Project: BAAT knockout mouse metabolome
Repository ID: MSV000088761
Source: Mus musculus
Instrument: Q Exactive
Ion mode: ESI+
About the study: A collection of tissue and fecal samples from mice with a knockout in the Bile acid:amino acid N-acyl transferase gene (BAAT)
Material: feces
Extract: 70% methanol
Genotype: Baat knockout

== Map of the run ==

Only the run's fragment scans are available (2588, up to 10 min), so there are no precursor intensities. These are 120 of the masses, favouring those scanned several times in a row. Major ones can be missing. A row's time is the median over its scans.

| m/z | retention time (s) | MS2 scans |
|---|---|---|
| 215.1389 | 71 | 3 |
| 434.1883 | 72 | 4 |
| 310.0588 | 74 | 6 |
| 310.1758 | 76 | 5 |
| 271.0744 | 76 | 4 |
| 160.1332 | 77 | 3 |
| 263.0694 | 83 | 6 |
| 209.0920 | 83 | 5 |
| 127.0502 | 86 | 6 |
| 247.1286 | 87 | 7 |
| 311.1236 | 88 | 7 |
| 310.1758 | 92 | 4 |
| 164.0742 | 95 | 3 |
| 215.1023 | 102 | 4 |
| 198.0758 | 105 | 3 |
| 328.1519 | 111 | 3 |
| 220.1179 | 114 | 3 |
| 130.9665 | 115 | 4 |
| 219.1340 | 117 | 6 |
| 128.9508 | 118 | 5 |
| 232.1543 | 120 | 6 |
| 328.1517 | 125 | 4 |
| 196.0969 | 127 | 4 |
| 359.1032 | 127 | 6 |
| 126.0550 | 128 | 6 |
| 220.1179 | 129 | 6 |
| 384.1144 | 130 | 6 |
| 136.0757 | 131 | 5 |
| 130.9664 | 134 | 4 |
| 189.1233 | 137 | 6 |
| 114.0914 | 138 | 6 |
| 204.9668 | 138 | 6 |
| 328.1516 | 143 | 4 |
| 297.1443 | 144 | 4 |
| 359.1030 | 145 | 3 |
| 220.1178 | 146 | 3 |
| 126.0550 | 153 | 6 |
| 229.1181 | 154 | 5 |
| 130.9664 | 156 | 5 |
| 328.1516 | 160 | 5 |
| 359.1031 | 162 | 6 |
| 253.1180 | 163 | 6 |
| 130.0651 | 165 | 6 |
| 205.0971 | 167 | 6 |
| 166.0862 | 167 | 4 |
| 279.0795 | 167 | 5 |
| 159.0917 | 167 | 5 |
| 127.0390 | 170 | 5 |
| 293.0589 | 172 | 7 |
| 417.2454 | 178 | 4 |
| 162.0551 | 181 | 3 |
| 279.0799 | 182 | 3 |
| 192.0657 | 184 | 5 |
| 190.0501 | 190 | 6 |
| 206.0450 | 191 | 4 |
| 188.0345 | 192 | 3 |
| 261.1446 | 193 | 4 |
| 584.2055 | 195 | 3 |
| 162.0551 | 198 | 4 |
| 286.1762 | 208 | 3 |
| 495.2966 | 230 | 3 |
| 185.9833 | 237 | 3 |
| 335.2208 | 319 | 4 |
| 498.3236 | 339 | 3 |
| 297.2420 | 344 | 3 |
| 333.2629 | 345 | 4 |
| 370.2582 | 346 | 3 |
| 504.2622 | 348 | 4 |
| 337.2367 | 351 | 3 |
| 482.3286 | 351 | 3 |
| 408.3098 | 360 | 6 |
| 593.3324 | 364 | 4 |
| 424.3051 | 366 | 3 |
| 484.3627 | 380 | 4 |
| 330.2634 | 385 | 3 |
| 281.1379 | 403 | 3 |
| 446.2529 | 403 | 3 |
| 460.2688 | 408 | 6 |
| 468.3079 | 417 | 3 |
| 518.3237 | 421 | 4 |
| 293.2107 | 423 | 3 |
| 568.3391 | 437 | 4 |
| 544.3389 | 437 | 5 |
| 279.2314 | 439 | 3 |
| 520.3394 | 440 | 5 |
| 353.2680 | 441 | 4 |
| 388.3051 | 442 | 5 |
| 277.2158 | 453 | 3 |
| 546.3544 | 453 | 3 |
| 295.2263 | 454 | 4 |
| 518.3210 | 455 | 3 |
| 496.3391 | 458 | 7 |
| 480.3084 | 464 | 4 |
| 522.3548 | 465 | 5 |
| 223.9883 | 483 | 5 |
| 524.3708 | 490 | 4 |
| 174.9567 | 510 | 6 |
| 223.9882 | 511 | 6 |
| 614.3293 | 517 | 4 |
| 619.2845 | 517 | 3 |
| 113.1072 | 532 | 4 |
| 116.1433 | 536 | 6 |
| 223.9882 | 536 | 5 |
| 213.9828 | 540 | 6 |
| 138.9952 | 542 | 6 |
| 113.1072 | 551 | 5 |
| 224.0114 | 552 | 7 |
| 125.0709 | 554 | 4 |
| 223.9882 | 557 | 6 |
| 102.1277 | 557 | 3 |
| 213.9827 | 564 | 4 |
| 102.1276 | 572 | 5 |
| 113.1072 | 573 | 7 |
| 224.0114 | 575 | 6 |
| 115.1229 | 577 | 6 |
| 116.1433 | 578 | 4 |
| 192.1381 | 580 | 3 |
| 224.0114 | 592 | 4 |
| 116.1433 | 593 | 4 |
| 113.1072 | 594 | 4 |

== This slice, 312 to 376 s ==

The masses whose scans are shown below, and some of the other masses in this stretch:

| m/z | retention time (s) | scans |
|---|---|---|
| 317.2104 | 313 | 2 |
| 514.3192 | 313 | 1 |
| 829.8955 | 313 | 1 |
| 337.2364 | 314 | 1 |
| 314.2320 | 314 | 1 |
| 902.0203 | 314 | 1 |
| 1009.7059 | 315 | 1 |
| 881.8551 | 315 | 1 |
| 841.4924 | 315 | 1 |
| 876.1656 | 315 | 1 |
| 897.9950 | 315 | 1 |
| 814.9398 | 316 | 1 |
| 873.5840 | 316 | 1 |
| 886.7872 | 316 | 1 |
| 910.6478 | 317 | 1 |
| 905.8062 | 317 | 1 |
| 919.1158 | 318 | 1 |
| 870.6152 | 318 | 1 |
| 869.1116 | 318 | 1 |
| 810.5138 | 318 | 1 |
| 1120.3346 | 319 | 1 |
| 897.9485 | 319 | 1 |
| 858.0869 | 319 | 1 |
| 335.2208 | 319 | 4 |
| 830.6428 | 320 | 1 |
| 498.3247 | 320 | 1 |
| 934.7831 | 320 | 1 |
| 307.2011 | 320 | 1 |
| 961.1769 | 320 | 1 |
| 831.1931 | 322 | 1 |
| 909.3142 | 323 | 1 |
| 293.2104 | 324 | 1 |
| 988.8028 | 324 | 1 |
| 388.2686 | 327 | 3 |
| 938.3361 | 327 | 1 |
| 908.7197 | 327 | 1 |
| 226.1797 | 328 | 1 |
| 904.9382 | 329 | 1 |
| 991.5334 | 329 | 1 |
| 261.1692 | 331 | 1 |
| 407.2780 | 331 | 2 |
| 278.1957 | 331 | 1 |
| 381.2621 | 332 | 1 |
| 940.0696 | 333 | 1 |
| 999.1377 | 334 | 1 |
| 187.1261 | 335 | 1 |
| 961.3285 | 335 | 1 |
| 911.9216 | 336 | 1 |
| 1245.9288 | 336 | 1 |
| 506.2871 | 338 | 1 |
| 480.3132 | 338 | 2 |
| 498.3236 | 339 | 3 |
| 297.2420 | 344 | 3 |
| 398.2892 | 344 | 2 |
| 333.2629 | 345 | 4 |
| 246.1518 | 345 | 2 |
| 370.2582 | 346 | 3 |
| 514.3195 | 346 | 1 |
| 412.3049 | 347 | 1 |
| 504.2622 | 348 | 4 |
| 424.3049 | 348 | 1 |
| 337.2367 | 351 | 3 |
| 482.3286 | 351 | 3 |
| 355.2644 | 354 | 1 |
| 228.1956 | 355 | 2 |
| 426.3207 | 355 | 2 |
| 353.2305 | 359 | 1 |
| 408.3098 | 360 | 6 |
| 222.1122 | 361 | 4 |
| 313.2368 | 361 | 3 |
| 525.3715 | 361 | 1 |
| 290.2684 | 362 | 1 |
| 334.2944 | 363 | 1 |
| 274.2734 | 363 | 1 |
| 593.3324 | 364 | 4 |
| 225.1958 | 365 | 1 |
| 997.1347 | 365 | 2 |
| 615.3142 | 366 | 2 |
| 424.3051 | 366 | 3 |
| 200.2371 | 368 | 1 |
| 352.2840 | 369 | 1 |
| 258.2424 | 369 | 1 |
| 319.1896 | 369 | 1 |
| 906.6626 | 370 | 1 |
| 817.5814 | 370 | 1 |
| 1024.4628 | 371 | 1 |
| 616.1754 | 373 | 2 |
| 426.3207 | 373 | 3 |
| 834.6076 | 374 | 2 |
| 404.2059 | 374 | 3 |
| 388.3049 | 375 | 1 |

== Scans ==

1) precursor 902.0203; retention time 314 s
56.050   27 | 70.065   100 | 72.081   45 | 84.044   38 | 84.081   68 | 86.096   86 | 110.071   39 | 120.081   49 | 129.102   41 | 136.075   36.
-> Low-mass fragments fit 120.081 C8H10N+, 86.096 C5H12N+, 84.081 C5H10N+, 72.081 C4H10N+, 70.065 C4H8N+. No confident formula. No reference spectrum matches.

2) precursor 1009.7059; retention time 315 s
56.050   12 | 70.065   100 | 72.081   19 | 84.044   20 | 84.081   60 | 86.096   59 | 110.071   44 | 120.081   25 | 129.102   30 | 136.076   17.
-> Low-mass fragments fit 129.102 C6H13N2O+, 110.071 C5H8N3+, 86.096 C5H12N+, 84.081 C5H10N+, 70.065 C4H8N+. No confident formula. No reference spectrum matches.

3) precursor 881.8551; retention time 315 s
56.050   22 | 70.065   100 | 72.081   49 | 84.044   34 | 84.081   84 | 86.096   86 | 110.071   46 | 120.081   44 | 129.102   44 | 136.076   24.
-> Low-mass fragments fit 110.071 C5H8N3+, 86.096 C5H12N+, 84.081 C5H10N+, 72.081 C4H10N+, 70.065 C4H8N+. No confident formula. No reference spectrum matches.

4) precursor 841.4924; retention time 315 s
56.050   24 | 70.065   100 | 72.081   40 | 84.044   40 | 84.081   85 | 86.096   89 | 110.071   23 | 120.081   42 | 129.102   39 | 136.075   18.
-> Low-mass fragments fit 120.081 C8H10N+, 86.096 C5H12N+, 84.081 C5H10N+, 72.081 C4H10N+, 70.065 C4H8N+. No confident formula. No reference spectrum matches.

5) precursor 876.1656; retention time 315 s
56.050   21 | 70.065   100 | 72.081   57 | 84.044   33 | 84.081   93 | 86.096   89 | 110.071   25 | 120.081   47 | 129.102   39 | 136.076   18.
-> Low-mass fragments fit 120.081 C8H10N+, 86.096 C5H12N+, 84.081 C5H10N+, 72.081 C4H10N+, 70.065 C4H8N+. No confident formula. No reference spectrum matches.

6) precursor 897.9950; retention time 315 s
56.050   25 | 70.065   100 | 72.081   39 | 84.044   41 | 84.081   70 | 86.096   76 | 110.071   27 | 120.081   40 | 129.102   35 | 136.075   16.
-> Low-mass fragments fit 120.081 C8H10N+, 86.096 C5H12N+, 84.081 C5H10N+, 84.044 C4H6NO+, 70.065 C4H8N+. No confident formula. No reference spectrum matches.

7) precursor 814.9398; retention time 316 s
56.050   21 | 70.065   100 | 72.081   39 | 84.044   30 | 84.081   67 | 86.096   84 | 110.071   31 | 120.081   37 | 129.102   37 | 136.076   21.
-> Low-mass fragments fit 120.081 C8H10N+, 86.096 C5H12N+, 84.081 C5H10N+, 72.081 C4H10N+, 70.065 C4H8N+. No confident formula. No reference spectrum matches.

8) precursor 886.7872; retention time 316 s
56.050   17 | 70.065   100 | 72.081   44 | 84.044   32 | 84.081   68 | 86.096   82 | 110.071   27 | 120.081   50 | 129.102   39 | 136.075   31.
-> Low-mass fragments fit 120.081 C8H10N+, 86.096 C5H12N+, 84.081 C5H10N+, 72.081 C4H10N+, 70.065 C4H8N+. No confident formula. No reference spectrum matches.

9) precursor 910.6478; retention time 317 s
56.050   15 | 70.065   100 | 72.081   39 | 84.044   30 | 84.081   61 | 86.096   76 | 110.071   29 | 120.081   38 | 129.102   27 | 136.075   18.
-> Low-mass fragments fit 120.081 C8H10N+, 86.096 C5H12N+, 84.081 C5H10N+, 72.081 C4H10N+, 70.065 C4H8N+. No confident formula. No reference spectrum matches.

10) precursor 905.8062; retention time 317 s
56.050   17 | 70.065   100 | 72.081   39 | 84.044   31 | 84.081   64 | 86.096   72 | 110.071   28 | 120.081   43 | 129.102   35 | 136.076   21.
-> Low-mass fragments fit 120.081 C8H10N+, 86.096 C5H12N+, 84.081 C5H10N+, 72.081 C4H10N+, 70.065 C4H8N+. No confident formula. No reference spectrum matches.

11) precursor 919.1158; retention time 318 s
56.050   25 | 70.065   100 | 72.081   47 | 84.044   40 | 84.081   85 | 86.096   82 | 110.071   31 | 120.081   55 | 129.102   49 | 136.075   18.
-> Low-mass fragments fit 129.102 C6H13N2O+, 120.081 C8H10N+, 86.096 C5H12N+, 84.081 C5H10N+, 70.065 C4H8N+. No confident formula. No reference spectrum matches.

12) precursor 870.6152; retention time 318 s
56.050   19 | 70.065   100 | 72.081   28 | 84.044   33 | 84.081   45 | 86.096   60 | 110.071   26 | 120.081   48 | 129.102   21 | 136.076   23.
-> Low-mass fragments fit 120.081 C8H10N+, 86.096 C5H12N+, 84.081 C5H10N+, 84.044 C4H6NO+, 70.065 C4H8N+. No confident formula. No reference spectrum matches.

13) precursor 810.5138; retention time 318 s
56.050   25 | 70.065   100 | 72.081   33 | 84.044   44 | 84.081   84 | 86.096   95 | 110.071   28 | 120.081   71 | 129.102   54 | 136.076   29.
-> Low-mass fragments fit 129.102 C6H13N2O+, 120.081 C8H10N+, 86.096 C5H12N+, 84.081 C5H10N+, 70.065 C4H8N+. No confident formula. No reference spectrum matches.

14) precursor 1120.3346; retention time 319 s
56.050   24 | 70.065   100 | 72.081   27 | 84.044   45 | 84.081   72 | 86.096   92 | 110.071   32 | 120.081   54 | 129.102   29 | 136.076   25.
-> Low-mass fragments fit 120.081 C8H10N+, 86.096 C5H12N+, 84.081 C5H10N+, 84.044 C4H6NO+, 70.065 C4H8N+. No confident formula. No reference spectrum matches.

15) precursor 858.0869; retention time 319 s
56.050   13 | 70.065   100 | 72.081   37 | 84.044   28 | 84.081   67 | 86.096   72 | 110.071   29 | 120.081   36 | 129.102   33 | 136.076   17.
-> Low-mass fragments fit 120.081 C8H10N+, 86.096 C5H12N+, 84.081 C5H10N+, 72.081 C4H10N+, 70.065 C4H8N+. No confident formula. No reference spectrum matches.

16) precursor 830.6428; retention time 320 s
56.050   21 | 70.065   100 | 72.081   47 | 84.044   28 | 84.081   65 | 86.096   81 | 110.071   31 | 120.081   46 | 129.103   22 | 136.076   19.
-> Low-mass fragments fit 120.081 C8H10N+, 86.096 C5H12N+, 84.081 C5H10N+, 72.081 C4H10N+, 70.065 C4H8N+. No confident formula. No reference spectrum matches.

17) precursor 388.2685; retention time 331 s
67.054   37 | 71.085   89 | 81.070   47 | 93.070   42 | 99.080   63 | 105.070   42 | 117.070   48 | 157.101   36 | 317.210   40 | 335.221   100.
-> Ion C20H38NO6+, likely [M+NH4]+ of C20H34O6; structure open.
Chance of each structure for C20H34O6 [M+NH4]+: CCCCCC(=O)CCC1OC(O)CC(O)C1CC=CCCCC(=O)O, p=0.15; CCCCCC1OC(C(O)C=CC(O)CC=CCCCC(=O)O)CC1O, p=0.05; CCCCCC(O)C1CC(O)C(C=CC(O)CC=CCCCC(=O)O)O1, p=0.04; something else, p=0.76

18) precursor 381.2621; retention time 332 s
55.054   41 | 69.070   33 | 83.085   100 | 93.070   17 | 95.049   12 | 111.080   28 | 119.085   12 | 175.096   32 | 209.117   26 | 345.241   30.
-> Composition C22H37O5+; not identified further. Likely class: Fatty Acyls.

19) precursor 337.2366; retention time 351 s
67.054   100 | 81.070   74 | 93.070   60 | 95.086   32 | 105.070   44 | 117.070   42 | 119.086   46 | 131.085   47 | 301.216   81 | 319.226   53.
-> Composition C20H33O4+; not identified further.

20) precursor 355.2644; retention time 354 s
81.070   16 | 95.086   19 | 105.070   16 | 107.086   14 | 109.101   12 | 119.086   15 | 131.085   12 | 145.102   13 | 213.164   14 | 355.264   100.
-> Composition C24H35O2+; not identified further. Likely class: Steroids and steroid derivatives. May be an in-source fragment.

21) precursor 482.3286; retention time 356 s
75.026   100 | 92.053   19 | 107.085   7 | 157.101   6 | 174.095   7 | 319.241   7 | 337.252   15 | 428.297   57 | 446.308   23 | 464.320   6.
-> Ion C27H48NO4S+, likely [M+H]+ of C27H47NO4S; structure open. Likely class: Steroids and steroid derivatives.
Chance of each structure for C27H47NO4S [M+H]+: CSCCNC(=O)CCC(C)C1CCC2C3C(O)CC4CC(O)CCC4(C)C3CC(O)C12C, p=0.45; CSCCNC(=O)CCC(C)C1CCC2C3C(O)C(O)C4CC(O)CCC4(C)C3CCC12C, p=0.14; CSCCNC(=O)CCC(C)C1C(O)CC2C3C(O)CC4CC(O)CCC4(C)C3CCC21C (in silico), p=0.03; something else, p=0.38

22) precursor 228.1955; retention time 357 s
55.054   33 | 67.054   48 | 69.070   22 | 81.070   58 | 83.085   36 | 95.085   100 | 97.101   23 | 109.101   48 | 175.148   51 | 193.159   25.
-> Composition C13H26NO2+; not identified further.

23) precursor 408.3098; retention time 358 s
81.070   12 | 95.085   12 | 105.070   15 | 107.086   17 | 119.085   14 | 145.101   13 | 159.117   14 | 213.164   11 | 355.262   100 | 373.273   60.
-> Composition C24H42NO4+; not identified further. Likely class: Steroids and steroid derivatives.
Chance of each structure for C24H38O4 [M+NH4]+: Apocholic acid, CC(CCC(=O)O)C1CCC2=C3CCC4CC(O)CCC4(C)C3CC(O)C21C, p=0.37; 7alpha-hydroxy-3-oxo-5beta-cholan-24-oate, CC(CCC(=O)O)C1CCC2C3C(O)CC4CC(=O)CCC4(C)C3CCC12C, p=0.07; something else, p=0.56

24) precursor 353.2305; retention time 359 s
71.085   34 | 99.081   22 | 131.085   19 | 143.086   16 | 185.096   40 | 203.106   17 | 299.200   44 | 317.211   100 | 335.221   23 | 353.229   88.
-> Level 3: C20H32O5 | [M+H]+ | 13,14-dihydro-15-keto Prostaglandin D2 or isomer | CCCCCC(=O)CCC1C(=O)CC(O)C1CC=CCCCC(=O)O

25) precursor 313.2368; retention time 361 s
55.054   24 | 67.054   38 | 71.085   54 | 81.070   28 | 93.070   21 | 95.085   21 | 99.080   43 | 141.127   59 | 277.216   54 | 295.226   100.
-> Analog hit: 8-hydroxy-8-(3-octyloxiran-2-yl)octanoic acid | CCCCCCCCC1OC1C(O)CCCCCCC(=O)O | [M+H-H2O]+ | delta +15.9949 | +O. That gives C18H33O4+. Most simply an extra oxygen (hydroxylated or oxidized form), position undetermined. Treat the relationship as a lead only.

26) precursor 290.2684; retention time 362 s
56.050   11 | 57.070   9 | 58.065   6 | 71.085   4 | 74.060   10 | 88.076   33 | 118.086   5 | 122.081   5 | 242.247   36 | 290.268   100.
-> Composition C16H36NO3+; not identified further. Likely class: Organonitrogen compounds.

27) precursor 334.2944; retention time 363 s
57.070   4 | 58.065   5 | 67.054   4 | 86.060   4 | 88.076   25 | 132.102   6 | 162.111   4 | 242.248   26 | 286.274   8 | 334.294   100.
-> Composition C18H40NO4+; not identified further. Likely class: Organonitrogen compounds.

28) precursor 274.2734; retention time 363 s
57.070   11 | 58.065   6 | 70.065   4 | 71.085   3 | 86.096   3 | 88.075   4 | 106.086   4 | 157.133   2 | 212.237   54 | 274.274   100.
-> Ion C16H36NO2+, likely [M+H]+ of C16H35NO2; structure open.
Chance of each structure for C16H35NO2 [M+H]+: 2-[2-(dodecylamino)ethoxy]ethanol, CCCCCCCCCCCCNCCOCCO, p=0.08; Lauryldiethanolamine, CCCCCCCCCCCCN(CCO)CCO, p=0.05; something else, p=0.87

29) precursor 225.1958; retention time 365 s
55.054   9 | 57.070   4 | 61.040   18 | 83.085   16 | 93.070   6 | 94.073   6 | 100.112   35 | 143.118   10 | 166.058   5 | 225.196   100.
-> Dicyclohexylurea, O=C(NC1CCCCC1)NC1CCCCC1; C13H24N2O, [M+H]+. No standard was run. Likely class: Organic carbonic acids and derivatives.
Chance of each structure for C13H24N2O [M+H]+: Dicyclohexylurea, O=C(NC1CCCCC1)NC1CCCCC1, p=0.96; something else, p=0.04

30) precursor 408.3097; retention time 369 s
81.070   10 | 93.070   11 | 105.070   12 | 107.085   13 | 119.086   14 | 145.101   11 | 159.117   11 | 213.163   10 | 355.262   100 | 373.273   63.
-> Composition C24H42NO4+; not identified further. Likely class: Steroids and steroid derivatives.
Chance of each structure for C24H38O4 [M+NH4]+: Apocholic acid, CC(CCC(=O)O)C1CCC2=C3CCC4CC(O)CCC4(C)C3CC(O)C21C, p=0.37; 7alpha-hydroxy-3-oxo-5beta-cholan-24-oate, CC(CCC(=O)O)C1CCC2C3C(O)CC4CC(=O)CCC4(C)C3CCC12C, p=0.07; something else, p=0.56

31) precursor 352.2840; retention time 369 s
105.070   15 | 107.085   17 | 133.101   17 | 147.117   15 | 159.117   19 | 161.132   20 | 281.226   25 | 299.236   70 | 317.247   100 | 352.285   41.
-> Composition C21H38NO3+; not identified further. Likely class: Steroids and steroid derivatives.

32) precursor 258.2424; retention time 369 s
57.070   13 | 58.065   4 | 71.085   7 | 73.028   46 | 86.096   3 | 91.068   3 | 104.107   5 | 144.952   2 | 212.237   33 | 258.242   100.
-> Ion C15H32NO2+, likely [M+H]+ of C15H31NO2; structure open.

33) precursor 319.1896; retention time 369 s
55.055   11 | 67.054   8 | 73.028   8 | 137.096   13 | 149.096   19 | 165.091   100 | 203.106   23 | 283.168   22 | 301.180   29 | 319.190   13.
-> Composition C19H27O4+; not identified further.

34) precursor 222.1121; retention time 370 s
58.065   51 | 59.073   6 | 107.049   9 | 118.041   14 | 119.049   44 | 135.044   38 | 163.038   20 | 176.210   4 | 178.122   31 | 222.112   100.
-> Composition C12H16NO3+; not identified further.

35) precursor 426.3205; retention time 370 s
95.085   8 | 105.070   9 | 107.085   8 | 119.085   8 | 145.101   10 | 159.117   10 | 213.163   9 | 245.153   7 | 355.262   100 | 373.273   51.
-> C24H40O5, seen as [M+NH4]+. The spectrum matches cholic acid, CC(CCC(=O)O)C1CCC2C3C(O)CC4CC(O)CCC4(C)C3CC(O)C12C (MSI level 2). Regioisomers cannot be ruled out by MS2.

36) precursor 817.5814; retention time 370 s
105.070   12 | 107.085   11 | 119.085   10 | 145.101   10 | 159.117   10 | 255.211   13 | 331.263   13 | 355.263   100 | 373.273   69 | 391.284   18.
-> Elutes with scan 35, and the two masses fit one molecule, C24H40O5, as [M+NH4]+ there and [2M+H]+ here. That would make the ion C48H81O10+.

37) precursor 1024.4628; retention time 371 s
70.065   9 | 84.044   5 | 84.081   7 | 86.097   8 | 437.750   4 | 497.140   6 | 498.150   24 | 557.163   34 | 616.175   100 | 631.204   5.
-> Low-mass fragments fit 86.097 C5H12N+, 84.081 C5H10N+, 70.065 C4H8N+. No confident formula. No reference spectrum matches.

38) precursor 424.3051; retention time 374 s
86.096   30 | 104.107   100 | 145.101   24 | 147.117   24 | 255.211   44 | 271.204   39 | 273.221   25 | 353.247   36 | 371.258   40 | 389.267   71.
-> Neutral losses: H2O + NH3 to 389.267. Ion formula probably C24H42NO5+. Likely class: Steroids and steroid derivatives.

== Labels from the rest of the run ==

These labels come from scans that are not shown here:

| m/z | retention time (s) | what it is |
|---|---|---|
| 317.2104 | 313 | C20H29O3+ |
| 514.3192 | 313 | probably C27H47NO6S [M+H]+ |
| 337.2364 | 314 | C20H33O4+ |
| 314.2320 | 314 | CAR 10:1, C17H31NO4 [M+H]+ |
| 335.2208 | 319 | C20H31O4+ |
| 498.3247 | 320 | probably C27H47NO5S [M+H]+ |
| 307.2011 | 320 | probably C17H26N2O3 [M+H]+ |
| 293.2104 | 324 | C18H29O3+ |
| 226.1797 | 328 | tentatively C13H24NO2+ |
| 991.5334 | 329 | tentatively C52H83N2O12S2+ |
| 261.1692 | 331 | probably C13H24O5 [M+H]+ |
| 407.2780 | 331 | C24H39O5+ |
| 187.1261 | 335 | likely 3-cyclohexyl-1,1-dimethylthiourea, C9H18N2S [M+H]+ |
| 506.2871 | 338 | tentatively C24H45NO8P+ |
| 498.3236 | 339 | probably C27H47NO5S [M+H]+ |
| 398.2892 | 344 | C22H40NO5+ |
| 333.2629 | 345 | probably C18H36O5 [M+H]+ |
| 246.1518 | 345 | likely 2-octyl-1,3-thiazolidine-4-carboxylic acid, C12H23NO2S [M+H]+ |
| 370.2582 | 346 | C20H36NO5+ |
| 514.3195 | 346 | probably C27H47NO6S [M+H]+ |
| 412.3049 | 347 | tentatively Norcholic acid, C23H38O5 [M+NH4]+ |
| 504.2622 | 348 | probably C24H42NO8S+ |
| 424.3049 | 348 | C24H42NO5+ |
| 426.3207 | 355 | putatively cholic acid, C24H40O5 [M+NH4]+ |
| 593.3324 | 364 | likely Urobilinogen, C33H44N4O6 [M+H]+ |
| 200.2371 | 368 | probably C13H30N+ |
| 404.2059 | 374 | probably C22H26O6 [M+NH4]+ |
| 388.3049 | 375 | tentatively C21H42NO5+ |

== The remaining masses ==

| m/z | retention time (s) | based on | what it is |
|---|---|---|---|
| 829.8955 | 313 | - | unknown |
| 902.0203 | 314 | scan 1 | unknown |
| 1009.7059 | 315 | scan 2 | unknown |
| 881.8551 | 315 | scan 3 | unknown |
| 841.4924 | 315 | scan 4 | unknown |
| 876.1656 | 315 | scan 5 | unknown |
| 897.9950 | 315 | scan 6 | unknown |
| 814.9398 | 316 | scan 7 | unknown |
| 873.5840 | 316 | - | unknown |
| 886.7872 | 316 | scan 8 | unknown |
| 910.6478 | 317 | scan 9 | unknown |
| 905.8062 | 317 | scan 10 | unknown |
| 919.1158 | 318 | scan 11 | unknown |
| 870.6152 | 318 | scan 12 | unknown |
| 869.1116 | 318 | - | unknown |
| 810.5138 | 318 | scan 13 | unknown |
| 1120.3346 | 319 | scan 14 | unknown |
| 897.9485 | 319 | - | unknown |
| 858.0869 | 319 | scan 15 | unknown |
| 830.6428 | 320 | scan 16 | unknown |
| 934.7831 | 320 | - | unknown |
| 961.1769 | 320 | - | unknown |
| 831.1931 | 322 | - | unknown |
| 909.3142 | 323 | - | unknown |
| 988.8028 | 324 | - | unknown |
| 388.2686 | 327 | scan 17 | probably C20H34O6 [M+NH4]+ |
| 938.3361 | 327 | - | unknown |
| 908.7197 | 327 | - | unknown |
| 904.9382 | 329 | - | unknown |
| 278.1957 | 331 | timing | probably [M+NH4]+ of the molecule that gives 261.1692 (C13H24O5) |
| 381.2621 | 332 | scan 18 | C22H37O5+ |
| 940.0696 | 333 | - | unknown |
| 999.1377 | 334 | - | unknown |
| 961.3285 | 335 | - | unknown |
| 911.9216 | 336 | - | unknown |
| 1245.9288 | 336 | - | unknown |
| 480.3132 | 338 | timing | probably [M+H-H2O]+ of the molecule that gives 498.3236 (C27H47NO5S) |
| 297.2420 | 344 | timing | probably [M+H-2H2O]+ of the molecule that gives 333.2629 (C18H36O5) |
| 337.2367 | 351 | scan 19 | C20H33O4+ |
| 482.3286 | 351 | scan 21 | probably C27H47NO4S [M+H]+ |
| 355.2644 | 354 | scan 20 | C24H35O2+ |
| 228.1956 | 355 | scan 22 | C13H26NO2+ |
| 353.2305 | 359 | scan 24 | tentatively 13,14-dihydro-15-keto Prostaglandin D2 or an isomer, C20H32O5 [M+H]+ |
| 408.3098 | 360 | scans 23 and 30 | C24H42NO4+ |
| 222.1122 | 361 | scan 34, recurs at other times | C12H16NO3+ (perhaps background, or a peak's tail) |
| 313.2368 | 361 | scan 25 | C18H33O4+ |
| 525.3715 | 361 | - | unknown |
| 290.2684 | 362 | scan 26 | C16H36NO3+ |
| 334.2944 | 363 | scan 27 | C18H40NO4+ |
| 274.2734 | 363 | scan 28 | probably C16H35NO2 [M+H]+ |
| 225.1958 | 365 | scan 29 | Dicyclohexylurea, C13H24N2O [M+H]+, usually a lab contaminant |
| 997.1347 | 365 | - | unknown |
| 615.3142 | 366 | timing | probably [M+Na]+ of the molecule that gives 593.3324 (likely Urobilinogen) |
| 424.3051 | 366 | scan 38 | tentatively C24H42NO5+ |
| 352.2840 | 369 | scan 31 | C21H38NO3+ |
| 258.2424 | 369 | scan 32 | probably C15H31NO2 [M+H]+ |
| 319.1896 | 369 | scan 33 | C19H27O4+ |
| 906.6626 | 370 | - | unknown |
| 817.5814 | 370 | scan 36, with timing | probably [2M+H]+ of the molecule that gives 426.3207 (putatively cholic acid) |
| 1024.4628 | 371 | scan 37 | unknown |
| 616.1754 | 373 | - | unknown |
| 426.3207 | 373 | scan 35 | putatively cholic acid, C24H40O5 [M+NH4]+ |
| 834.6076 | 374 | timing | probably [2M+NH4]+ of the molecule that gives 426.3207 (putatively cholic acid) |

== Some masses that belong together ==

- At 331 s, 2 masses probably come from one molecule, C13H24O5: 261.1692 [M+H]+ and 278.1957 [M+NH4]+.
- At 339 s, 2 masses probably come from one molecule, C27H47NO5S: 498.3236 [M+H]+ and 480.3132 [M+H-H2O]+.
- At 345 s, 2 masses probably come from one molecule, C18H36O5: 333.2629 [M+H]+ and 297.2420 [M+H-2H2O]+.
- At 364 s, 2 masses probably come from one molecule, likely Urobilinogen (C33H44N4O6): 593.3324 [M+H]+ and 615.3142 [M+Na]+.
- At 373 s, 3 masses probably come from one molecule, putatively cholic acid (C24H40O5): 426.3207 [M+NH4]+, 817.5814 [2M+H]+ and 834.6076 [2M+NH4]+.